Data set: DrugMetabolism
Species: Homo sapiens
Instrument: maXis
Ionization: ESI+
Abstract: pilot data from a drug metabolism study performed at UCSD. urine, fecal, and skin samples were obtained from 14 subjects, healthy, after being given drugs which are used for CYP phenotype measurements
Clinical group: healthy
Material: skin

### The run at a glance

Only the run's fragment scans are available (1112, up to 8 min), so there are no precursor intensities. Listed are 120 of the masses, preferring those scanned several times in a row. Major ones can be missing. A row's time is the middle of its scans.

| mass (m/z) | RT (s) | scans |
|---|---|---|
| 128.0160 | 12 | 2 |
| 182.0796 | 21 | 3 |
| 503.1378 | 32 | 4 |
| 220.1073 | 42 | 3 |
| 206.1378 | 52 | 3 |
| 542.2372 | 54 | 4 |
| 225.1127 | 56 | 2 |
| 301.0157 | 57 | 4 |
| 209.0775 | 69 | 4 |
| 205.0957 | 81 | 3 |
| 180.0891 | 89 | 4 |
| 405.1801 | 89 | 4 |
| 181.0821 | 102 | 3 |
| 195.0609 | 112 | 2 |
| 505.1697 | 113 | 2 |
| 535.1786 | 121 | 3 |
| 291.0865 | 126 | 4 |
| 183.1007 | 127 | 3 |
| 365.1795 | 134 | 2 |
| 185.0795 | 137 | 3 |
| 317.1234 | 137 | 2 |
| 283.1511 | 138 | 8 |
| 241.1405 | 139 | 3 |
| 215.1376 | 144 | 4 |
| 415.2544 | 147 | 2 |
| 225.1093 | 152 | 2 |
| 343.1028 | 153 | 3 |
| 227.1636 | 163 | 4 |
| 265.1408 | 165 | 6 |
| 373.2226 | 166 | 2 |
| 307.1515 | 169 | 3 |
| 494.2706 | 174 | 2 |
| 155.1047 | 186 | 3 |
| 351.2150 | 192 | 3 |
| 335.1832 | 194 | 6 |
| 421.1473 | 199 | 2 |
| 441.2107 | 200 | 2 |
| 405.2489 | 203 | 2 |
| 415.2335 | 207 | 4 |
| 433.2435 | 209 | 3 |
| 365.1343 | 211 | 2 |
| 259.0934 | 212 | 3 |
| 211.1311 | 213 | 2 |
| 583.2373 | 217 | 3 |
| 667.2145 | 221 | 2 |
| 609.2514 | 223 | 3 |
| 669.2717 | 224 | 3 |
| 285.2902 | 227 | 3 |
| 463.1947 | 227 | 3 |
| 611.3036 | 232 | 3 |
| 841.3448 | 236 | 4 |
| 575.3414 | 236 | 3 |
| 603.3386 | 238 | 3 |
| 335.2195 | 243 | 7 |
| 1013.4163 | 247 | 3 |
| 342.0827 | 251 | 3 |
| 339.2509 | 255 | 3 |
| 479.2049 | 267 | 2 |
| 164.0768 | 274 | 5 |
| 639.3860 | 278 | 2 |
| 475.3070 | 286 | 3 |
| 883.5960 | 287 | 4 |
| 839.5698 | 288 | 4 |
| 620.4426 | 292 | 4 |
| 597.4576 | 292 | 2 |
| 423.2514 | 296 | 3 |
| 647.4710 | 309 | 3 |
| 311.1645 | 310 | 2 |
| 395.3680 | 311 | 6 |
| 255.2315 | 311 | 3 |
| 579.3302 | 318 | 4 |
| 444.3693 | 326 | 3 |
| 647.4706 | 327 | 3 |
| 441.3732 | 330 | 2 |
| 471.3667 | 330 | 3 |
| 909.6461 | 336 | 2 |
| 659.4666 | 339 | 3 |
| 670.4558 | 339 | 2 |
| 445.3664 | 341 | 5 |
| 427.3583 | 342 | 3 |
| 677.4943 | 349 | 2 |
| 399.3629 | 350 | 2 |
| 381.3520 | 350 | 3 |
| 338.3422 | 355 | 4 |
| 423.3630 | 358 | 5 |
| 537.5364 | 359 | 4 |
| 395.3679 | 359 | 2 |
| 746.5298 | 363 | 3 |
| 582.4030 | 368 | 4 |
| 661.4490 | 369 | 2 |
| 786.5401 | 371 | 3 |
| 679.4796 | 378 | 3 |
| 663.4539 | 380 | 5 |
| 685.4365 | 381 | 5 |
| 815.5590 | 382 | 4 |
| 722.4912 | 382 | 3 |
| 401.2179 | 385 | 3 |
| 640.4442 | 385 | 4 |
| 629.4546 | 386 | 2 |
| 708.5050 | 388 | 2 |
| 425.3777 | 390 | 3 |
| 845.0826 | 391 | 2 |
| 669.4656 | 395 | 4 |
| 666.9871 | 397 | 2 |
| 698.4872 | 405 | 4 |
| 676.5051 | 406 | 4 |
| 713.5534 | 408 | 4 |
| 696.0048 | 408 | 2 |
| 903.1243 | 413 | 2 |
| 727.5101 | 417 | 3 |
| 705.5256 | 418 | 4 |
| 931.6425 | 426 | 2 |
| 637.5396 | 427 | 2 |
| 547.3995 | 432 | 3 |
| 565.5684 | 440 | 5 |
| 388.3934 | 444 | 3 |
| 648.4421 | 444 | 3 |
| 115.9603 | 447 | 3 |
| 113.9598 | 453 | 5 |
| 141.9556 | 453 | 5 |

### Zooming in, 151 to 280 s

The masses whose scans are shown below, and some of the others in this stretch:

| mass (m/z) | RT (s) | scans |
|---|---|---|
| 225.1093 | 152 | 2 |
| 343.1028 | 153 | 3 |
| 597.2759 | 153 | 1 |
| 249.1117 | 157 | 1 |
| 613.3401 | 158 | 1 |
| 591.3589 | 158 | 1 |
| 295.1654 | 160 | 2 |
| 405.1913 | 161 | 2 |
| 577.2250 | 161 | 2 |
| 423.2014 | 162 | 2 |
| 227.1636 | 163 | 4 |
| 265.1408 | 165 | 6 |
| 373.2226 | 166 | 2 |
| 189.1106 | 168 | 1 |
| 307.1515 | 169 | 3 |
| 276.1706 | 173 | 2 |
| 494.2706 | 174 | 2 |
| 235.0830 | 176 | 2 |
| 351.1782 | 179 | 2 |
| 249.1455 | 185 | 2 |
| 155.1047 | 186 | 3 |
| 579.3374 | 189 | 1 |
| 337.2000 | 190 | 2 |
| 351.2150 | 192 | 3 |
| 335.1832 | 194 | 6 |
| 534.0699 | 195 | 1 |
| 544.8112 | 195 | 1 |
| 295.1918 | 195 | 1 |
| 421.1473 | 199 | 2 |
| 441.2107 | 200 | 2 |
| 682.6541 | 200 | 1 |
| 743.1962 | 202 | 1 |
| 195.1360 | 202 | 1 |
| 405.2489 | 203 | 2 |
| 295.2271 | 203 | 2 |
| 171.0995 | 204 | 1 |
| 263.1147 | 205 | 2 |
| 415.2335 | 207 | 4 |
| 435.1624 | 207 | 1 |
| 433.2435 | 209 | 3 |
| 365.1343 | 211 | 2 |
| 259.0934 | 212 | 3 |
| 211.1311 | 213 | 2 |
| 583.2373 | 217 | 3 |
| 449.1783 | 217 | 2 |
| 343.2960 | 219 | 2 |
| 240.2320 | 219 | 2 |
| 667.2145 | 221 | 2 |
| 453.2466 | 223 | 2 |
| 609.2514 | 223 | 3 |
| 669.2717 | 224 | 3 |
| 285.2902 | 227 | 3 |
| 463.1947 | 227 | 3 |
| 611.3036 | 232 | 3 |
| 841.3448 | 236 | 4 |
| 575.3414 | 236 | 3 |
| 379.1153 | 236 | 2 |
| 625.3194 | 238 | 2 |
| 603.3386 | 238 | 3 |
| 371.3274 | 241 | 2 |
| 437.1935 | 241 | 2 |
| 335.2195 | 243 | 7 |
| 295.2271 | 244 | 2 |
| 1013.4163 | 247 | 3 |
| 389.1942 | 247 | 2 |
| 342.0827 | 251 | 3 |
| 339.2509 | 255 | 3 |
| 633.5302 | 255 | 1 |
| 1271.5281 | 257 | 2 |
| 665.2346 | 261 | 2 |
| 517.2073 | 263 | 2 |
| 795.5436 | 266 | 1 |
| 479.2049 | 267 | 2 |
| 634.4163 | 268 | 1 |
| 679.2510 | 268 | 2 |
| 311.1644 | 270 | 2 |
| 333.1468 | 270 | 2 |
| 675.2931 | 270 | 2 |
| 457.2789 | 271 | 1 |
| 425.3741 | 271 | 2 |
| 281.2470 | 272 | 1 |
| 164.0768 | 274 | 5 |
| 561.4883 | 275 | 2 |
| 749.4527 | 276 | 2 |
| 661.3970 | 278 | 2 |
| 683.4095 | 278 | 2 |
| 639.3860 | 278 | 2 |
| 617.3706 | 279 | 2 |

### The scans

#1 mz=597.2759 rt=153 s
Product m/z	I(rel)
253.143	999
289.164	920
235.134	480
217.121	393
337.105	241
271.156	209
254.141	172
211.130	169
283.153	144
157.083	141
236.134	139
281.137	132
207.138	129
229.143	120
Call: C26H45O15+; most likely C26H44O15 as [M+H]+. No structure assigned. Estimated probability 0.92.

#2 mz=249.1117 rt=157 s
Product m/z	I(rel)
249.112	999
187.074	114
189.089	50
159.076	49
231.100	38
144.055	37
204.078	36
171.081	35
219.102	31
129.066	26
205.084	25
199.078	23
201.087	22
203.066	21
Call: Composition C14H17O4+; not identified further. Estimated probability 1.00.

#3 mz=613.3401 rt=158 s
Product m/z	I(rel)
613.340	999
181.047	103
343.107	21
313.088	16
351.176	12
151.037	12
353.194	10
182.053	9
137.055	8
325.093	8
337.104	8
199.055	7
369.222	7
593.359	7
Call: C26H54O14, seen as [M+Na]+; assigned to HO-PEG13-OH, OCCOCCOCCOCCOCCOCCOCCOCCOCCOCCOCCOCCOCCO. This ion alone may not settle the call. Estimated probability 0.93.

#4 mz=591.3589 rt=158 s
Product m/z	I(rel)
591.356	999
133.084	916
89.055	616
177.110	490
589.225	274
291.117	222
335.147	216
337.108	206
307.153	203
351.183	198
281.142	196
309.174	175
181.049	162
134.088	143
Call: Appears at about the same time as scan 3, and together they fit one molecule, C26H54O14, as [M+Na]+ there and [M+H]+ here. Assigned product ions: 307.153 C17H23O5+, 181.049 C9H9O4+, 177.110 C8H17O4+, 133.084 C6H13O3+. Likely HO-PEG13-OH, OCCOCCOCCOCCOCCOCCOCCOCCOCCOCCOCCOCCOCCO (C26H54O14, [M+H]+).

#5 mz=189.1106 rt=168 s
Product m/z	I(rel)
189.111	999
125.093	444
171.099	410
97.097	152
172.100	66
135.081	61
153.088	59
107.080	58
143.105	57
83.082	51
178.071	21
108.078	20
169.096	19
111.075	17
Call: Neutral losses: H2O (water) to 171.099, CH2O2 (formic acid (or H2O + CO)) to 143.105. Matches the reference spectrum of Azelaic acid. Formula C9H16O4, ion [M+H]+, structure O=C(O)CCCCCCCC(=O)O. In shorthand, FA 9:1;O2. Belongs to Lipids and lipid-like molecules > Fatty Acyls.

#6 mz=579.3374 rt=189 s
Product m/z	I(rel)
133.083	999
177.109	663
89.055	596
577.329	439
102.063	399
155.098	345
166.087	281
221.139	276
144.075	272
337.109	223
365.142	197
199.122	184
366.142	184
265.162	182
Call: Fragments with one fitting formula: 144.075 C5H10N3O2+.

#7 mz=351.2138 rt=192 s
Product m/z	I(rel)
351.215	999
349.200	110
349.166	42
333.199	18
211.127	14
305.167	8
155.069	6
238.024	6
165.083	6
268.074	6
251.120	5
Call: Tentative composition C20H31O5+. A better scan would help confirm this.

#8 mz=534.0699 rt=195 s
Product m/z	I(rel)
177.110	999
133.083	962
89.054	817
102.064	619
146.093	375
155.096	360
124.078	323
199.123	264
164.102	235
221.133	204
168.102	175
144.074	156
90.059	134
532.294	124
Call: Fragments with one fitting formula: 102.064 C3H8N3O+.

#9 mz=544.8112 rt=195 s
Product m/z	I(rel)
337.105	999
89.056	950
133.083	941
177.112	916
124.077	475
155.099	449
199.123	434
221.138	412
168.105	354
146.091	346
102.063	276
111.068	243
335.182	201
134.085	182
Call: Fragments with one fitting formula: 124.077 C7H10NO+.

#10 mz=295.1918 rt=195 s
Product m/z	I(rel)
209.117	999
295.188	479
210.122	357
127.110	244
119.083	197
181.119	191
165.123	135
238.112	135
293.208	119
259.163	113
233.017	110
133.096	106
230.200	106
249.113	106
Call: Tentative composition C17H27O4+. A better scan would help confirm this. Estimated probability 0.86.

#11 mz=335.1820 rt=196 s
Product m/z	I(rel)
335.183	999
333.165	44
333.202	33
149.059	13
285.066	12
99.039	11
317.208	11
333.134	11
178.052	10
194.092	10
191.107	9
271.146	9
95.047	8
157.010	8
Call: Tentative composition C17H28NaO5+. This ion alone may not settle the call.

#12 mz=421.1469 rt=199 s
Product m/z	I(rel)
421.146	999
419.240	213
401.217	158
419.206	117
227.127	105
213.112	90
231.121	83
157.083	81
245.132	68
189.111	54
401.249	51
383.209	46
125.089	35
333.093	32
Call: Composition C19H26NaO9+; not identified further. This ion alone may not settle the call.

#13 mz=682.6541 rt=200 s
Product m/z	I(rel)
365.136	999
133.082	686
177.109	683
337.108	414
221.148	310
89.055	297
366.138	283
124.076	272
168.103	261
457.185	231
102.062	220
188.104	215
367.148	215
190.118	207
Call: Fragments with one fitting formula: 124.076 C7H10NO+.

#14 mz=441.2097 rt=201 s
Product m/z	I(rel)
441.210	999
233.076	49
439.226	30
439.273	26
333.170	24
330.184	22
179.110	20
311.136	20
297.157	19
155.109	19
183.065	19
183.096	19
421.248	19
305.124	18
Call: Composition C20H34NaO9+; not identified further. A better scan would help confirm this.

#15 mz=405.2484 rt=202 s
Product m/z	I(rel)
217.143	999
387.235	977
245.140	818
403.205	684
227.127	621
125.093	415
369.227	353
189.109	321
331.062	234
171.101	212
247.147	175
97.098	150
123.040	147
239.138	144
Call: Losses from the precursor: H2O to 387.235, 2 H2O to 369.227. Composition C20H37O8+; not identified further. A better scan would help confirm this.

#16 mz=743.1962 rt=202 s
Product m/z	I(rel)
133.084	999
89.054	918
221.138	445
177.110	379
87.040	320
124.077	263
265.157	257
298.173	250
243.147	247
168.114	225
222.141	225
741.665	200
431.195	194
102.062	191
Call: Fragments with one fitting formula: 124.077 C7H10NO+.

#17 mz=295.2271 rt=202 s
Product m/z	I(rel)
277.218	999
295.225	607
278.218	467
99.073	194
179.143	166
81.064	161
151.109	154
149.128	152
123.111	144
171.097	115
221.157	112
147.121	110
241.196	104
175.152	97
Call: Losses from the precursor: 3 H2O to 241.196. Assigned ions: 241.196 C18H25+, 179.143 C12H19O+, 151.109 C10H15O+. Composition C18H31O3+; not identified further.

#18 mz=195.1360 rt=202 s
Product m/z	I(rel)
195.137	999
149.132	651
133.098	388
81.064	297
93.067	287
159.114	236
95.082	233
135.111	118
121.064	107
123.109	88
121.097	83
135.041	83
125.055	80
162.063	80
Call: Losses from the precursor: 2 H2O to 159.114. Assigned ions: 149.132 C11H17+, 121.064 C8H9O+. Composition C12H19O2+; not identified further.

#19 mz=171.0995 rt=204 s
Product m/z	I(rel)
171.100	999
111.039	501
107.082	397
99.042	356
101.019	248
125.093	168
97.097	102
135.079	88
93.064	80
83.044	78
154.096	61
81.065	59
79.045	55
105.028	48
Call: Losses from the precursor: 2 H2O to 135.079, CH2O2 to 125.093, CH2O2 + H2O to 107.082. Composition C9H15O3+; not identified further. A better scan would help confirm this.

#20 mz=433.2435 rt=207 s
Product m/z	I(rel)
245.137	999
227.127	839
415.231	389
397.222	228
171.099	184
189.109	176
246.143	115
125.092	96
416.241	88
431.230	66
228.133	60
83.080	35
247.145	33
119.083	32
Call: Tentative composition C21H37O9+.

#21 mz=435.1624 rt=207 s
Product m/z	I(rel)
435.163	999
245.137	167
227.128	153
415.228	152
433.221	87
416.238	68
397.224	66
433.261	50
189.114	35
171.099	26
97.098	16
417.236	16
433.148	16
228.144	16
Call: Tentative composition C20H28NaO9+. A better scan would help confirm this.

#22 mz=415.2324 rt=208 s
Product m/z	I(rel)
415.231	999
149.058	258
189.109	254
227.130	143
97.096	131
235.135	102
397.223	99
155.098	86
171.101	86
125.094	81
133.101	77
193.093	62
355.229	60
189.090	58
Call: Losses from the precursor: H2O to 397.223. Composition C21H35O8+; not identified further. A better scan would help confirm this.

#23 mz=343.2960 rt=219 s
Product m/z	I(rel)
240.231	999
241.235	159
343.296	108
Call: Composition C19H39N2O3+; not identified further. Estimated probability 0.99. Class: Carboxylic acids and derivatives.

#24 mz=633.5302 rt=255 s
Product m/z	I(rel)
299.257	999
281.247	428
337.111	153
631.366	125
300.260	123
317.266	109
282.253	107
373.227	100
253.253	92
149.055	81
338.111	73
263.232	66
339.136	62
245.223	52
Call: Composition C36H73O8+; not identified further. Estimated probability 1.00. Class: Fatty Acyls.

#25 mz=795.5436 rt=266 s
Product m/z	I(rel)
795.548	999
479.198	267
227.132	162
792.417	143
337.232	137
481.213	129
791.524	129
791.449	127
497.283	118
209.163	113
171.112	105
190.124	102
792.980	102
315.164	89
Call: Composition C39H80NaO14+; not identified further. This ion alone may not settle the call.

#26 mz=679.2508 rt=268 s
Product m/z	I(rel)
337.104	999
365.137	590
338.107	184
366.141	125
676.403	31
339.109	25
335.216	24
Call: Tentative composition C38H40NaO10+. This ion alone may not settle the call. Estimated probability 0.52.

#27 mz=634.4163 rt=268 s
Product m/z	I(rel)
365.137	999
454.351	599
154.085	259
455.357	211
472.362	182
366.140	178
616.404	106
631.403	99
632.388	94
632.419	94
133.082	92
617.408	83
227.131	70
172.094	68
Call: Losses from the precursor: H2O to 616.404, C6H10O5 to 472.362, C6H12O6 to 454.351.

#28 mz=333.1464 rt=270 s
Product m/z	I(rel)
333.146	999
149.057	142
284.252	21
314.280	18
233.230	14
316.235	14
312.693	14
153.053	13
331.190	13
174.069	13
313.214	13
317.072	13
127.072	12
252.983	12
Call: Tentatively Avobenzone, COc1ccc(C(=O)CC(=O)c2ccc(C(C)(C)C)cc2)cc1 (C20H22O3, [M+Na]+). This ion alone may not settle the call. Estimated probability 0.54.

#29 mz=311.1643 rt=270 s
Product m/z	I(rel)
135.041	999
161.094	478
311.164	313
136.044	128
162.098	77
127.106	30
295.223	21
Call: Appears at about the same time as scan 28, and the two masses fit one molecule, C20H22O3, as [M+Na]+ there and [M+H]+ here. That would make the ion C20H23O3+.

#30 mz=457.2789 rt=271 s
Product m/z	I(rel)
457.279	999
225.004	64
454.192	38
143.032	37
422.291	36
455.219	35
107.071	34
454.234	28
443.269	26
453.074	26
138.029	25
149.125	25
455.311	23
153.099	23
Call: Tentative composition C22H42NaO8+. This ion alone may not settle the call.

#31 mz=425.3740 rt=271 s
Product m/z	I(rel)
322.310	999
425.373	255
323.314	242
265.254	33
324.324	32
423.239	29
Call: [M+H]+ of C25H48N2O3; a weak lead is CCCCCCCCC=CCCCCCCCC(=O)NCCC[N+](C)(C)CC(=O)[O-] or something close to it. Estimated probability 0.69.

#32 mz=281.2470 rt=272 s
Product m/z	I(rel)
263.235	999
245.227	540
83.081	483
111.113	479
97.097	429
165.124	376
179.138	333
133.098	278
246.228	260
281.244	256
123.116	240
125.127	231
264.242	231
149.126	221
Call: Losses from the precursor: H2O to 263.235, 2 H2O to 245.227. Composition C18H33O2+; not identified further. A better scan would help confirm this. Much of the strong signal is not assigned to this ion.

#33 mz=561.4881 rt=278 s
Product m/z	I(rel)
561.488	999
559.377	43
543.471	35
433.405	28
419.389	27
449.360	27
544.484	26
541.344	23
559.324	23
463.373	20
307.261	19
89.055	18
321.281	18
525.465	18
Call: Losses from the precursor: 2 H2O to 525.465. Tentative composition C36H65O4+. A better scan would help confirm this. Estimated probability 0.80.

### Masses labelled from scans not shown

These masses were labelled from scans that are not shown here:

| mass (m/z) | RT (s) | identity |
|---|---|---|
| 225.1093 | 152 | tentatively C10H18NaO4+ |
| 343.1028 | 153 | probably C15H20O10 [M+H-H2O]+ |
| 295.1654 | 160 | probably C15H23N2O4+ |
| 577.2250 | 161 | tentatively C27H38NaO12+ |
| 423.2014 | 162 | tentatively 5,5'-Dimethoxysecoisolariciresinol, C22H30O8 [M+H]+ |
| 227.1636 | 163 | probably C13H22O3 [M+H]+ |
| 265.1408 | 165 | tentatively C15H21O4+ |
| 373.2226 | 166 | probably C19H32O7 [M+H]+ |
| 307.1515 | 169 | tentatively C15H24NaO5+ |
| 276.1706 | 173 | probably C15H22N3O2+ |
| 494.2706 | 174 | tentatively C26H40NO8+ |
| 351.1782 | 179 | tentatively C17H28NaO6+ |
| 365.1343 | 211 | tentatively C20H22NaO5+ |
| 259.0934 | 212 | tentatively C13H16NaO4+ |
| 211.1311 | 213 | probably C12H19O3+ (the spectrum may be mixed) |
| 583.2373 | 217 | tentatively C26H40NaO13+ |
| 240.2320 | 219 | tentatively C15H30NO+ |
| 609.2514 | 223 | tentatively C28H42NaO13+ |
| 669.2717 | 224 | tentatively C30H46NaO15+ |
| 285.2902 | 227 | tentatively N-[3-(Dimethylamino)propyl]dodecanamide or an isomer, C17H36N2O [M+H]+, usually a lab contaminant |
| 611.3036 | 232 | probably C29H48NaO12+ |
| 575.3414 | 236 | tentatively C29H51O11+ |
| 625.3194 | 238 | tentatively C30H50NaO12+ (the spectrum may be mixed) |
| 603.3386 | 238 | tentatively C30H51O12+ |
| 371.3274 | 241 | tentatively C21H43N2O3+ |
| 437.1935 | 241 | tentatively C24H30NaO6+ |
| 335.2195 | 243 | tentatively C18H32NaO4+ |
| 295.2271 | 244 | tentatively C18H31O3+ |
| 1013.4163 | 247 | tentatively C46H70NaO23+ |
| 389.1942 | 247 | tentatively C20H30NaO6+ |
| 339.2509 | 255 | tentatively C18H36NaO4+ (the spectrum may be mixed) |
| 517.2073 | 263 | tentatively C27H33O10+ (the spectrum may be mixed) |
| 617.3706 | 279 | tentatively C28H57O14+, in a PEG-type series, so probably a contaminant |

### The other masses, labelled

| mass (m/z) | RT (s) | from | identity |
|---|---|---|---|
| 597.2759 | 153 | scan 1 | probably C26H44O15 [M+H]+ |
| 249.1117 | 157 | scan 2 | C14H17O4+ |
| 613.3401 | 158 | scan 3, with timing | probably [M+Na]+ of the molecule that gives 591.3589 (likely HO-PEG13-OH), usually a lab contaminant |
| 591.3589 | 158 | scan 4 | likely HO-PEG13-OH, C26H54O14 [M+H]+, usually a lab contaminant |
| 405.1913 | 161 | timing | probably [M+H-H2O]+ of the molecule that gives 423.2014 (tentatively 5,5'-Dimethoxysecoisolariciresinol) |
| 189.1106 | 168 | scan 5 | putatively Azelaic acid, C9H16O4 [M+H]+ |
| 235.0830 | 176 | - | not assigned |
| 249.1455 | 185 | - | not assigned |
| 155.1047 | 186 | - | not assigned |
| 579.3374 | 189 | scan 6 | not assigned |
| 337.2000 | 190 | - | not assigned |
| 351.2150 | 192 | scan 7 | tentatively C20H31O5+ |
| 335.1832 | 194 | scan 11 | tentatively C17H28NaO5+ |
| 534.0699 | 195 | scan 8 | not assigned |
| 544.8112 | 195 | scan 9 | not assigned |
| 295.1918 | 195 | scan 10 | tentatively C17H27O4+ |
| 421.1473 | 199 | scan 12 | probably C19H26NaO9+ |
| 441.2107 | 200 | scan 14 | probably C20H34NaO9+ |
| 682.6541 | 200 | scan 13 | not assigned |
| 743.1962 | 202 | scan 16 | not assigned |
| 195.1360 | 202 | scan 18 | probably C12H19O2+ |
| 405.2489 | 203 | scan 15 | probably C20H37O8+ |
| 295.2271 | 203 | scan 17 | probably C18H31O3+ |
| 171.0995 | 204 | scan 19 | probably C9H15O3+ |
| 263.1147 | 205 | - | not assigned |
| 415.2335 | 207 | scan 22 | probably C21H35O8+ |
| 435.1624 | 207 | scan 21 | tentatively C20H28NaO9+ |
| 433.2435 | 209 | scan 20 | tentatively C21H37O9+ |
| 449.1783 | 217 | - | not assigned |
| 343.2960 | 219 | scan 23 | C19H39N2O3+ |
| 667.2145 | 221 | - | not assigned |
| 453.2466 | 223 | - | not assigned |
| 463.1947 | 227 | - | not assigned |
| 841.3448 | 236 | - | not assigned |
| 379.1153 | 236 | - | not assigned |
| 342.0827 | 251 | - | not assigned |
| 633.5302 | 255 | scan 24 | C36H73O8+ |
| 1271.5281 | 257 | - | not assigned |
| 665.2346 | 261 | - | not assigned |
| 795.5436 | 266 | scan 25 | probably C39H80NaO14+ |
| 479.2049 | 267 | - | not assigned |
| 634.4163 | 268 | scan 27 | not assigned |
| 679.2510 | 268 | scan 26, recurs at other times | tentatively C38H40NaO10+ (perhaps background, or a peak's tail) |
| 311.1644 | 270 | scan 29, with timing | probably [M+H]+ of the molecule that gives 333.1468 (tentatively Avobenzone) |
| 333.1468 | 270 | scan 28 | tentatively Avobenzone, C20H22O3 [M+Na]+ |
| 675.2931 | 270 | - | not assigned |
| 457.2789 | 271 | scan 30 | tentatively C22H42NaO8+ |
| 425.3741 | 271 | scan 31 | tentatively CCCCCCCCC=CCCCCCCCC(=O)NCCC[N+](C)(C)CC(=O)[O-] or an isomer, C25H48N2O3 [M+H]+, usually a lab contaminant |
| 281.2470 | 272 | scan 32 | probably C18H33O2+ (the spectrum may be mixed) |
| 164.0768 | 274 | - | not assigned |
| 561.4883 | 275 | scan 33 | tentatively C36H65O4+ |
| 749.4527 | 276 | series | probably a PEG-type polymer or detergent, one of a series with steps of C2H4O |
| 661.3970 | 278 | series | probably a PEG-type polymer or detergent, one of a series with steps of C2H4O |
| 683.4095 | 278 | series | probably a PEG-type polymer or detergent, one of a series with steps of C2H4O |
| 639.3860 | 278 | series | probably a PEG-type polymer or detergent, one of a series with steps of C2H4O |

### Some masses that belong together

- At 158 s, 2 masses probably come from one molecule, likely HO-PEG13-OH (C26H54O14), usually a lab contaminant: 591.3589 [M+H]+ and 613.3401 [M+Na]+.
- At 162 s, 2 masses probably come from one molecule, tentatively 5,5'-Dimethoxysecoisolariciresinol (C22H30O8): 423.2014 [M+H]+ and 405.1913 [M+H-H2O]+.
- At 270 s, 2 masses probably come from one molecule, tentatively Avobenzone (C20H22O3): 333.1468 [M+Na]+ and 311.1644 [M+H]+.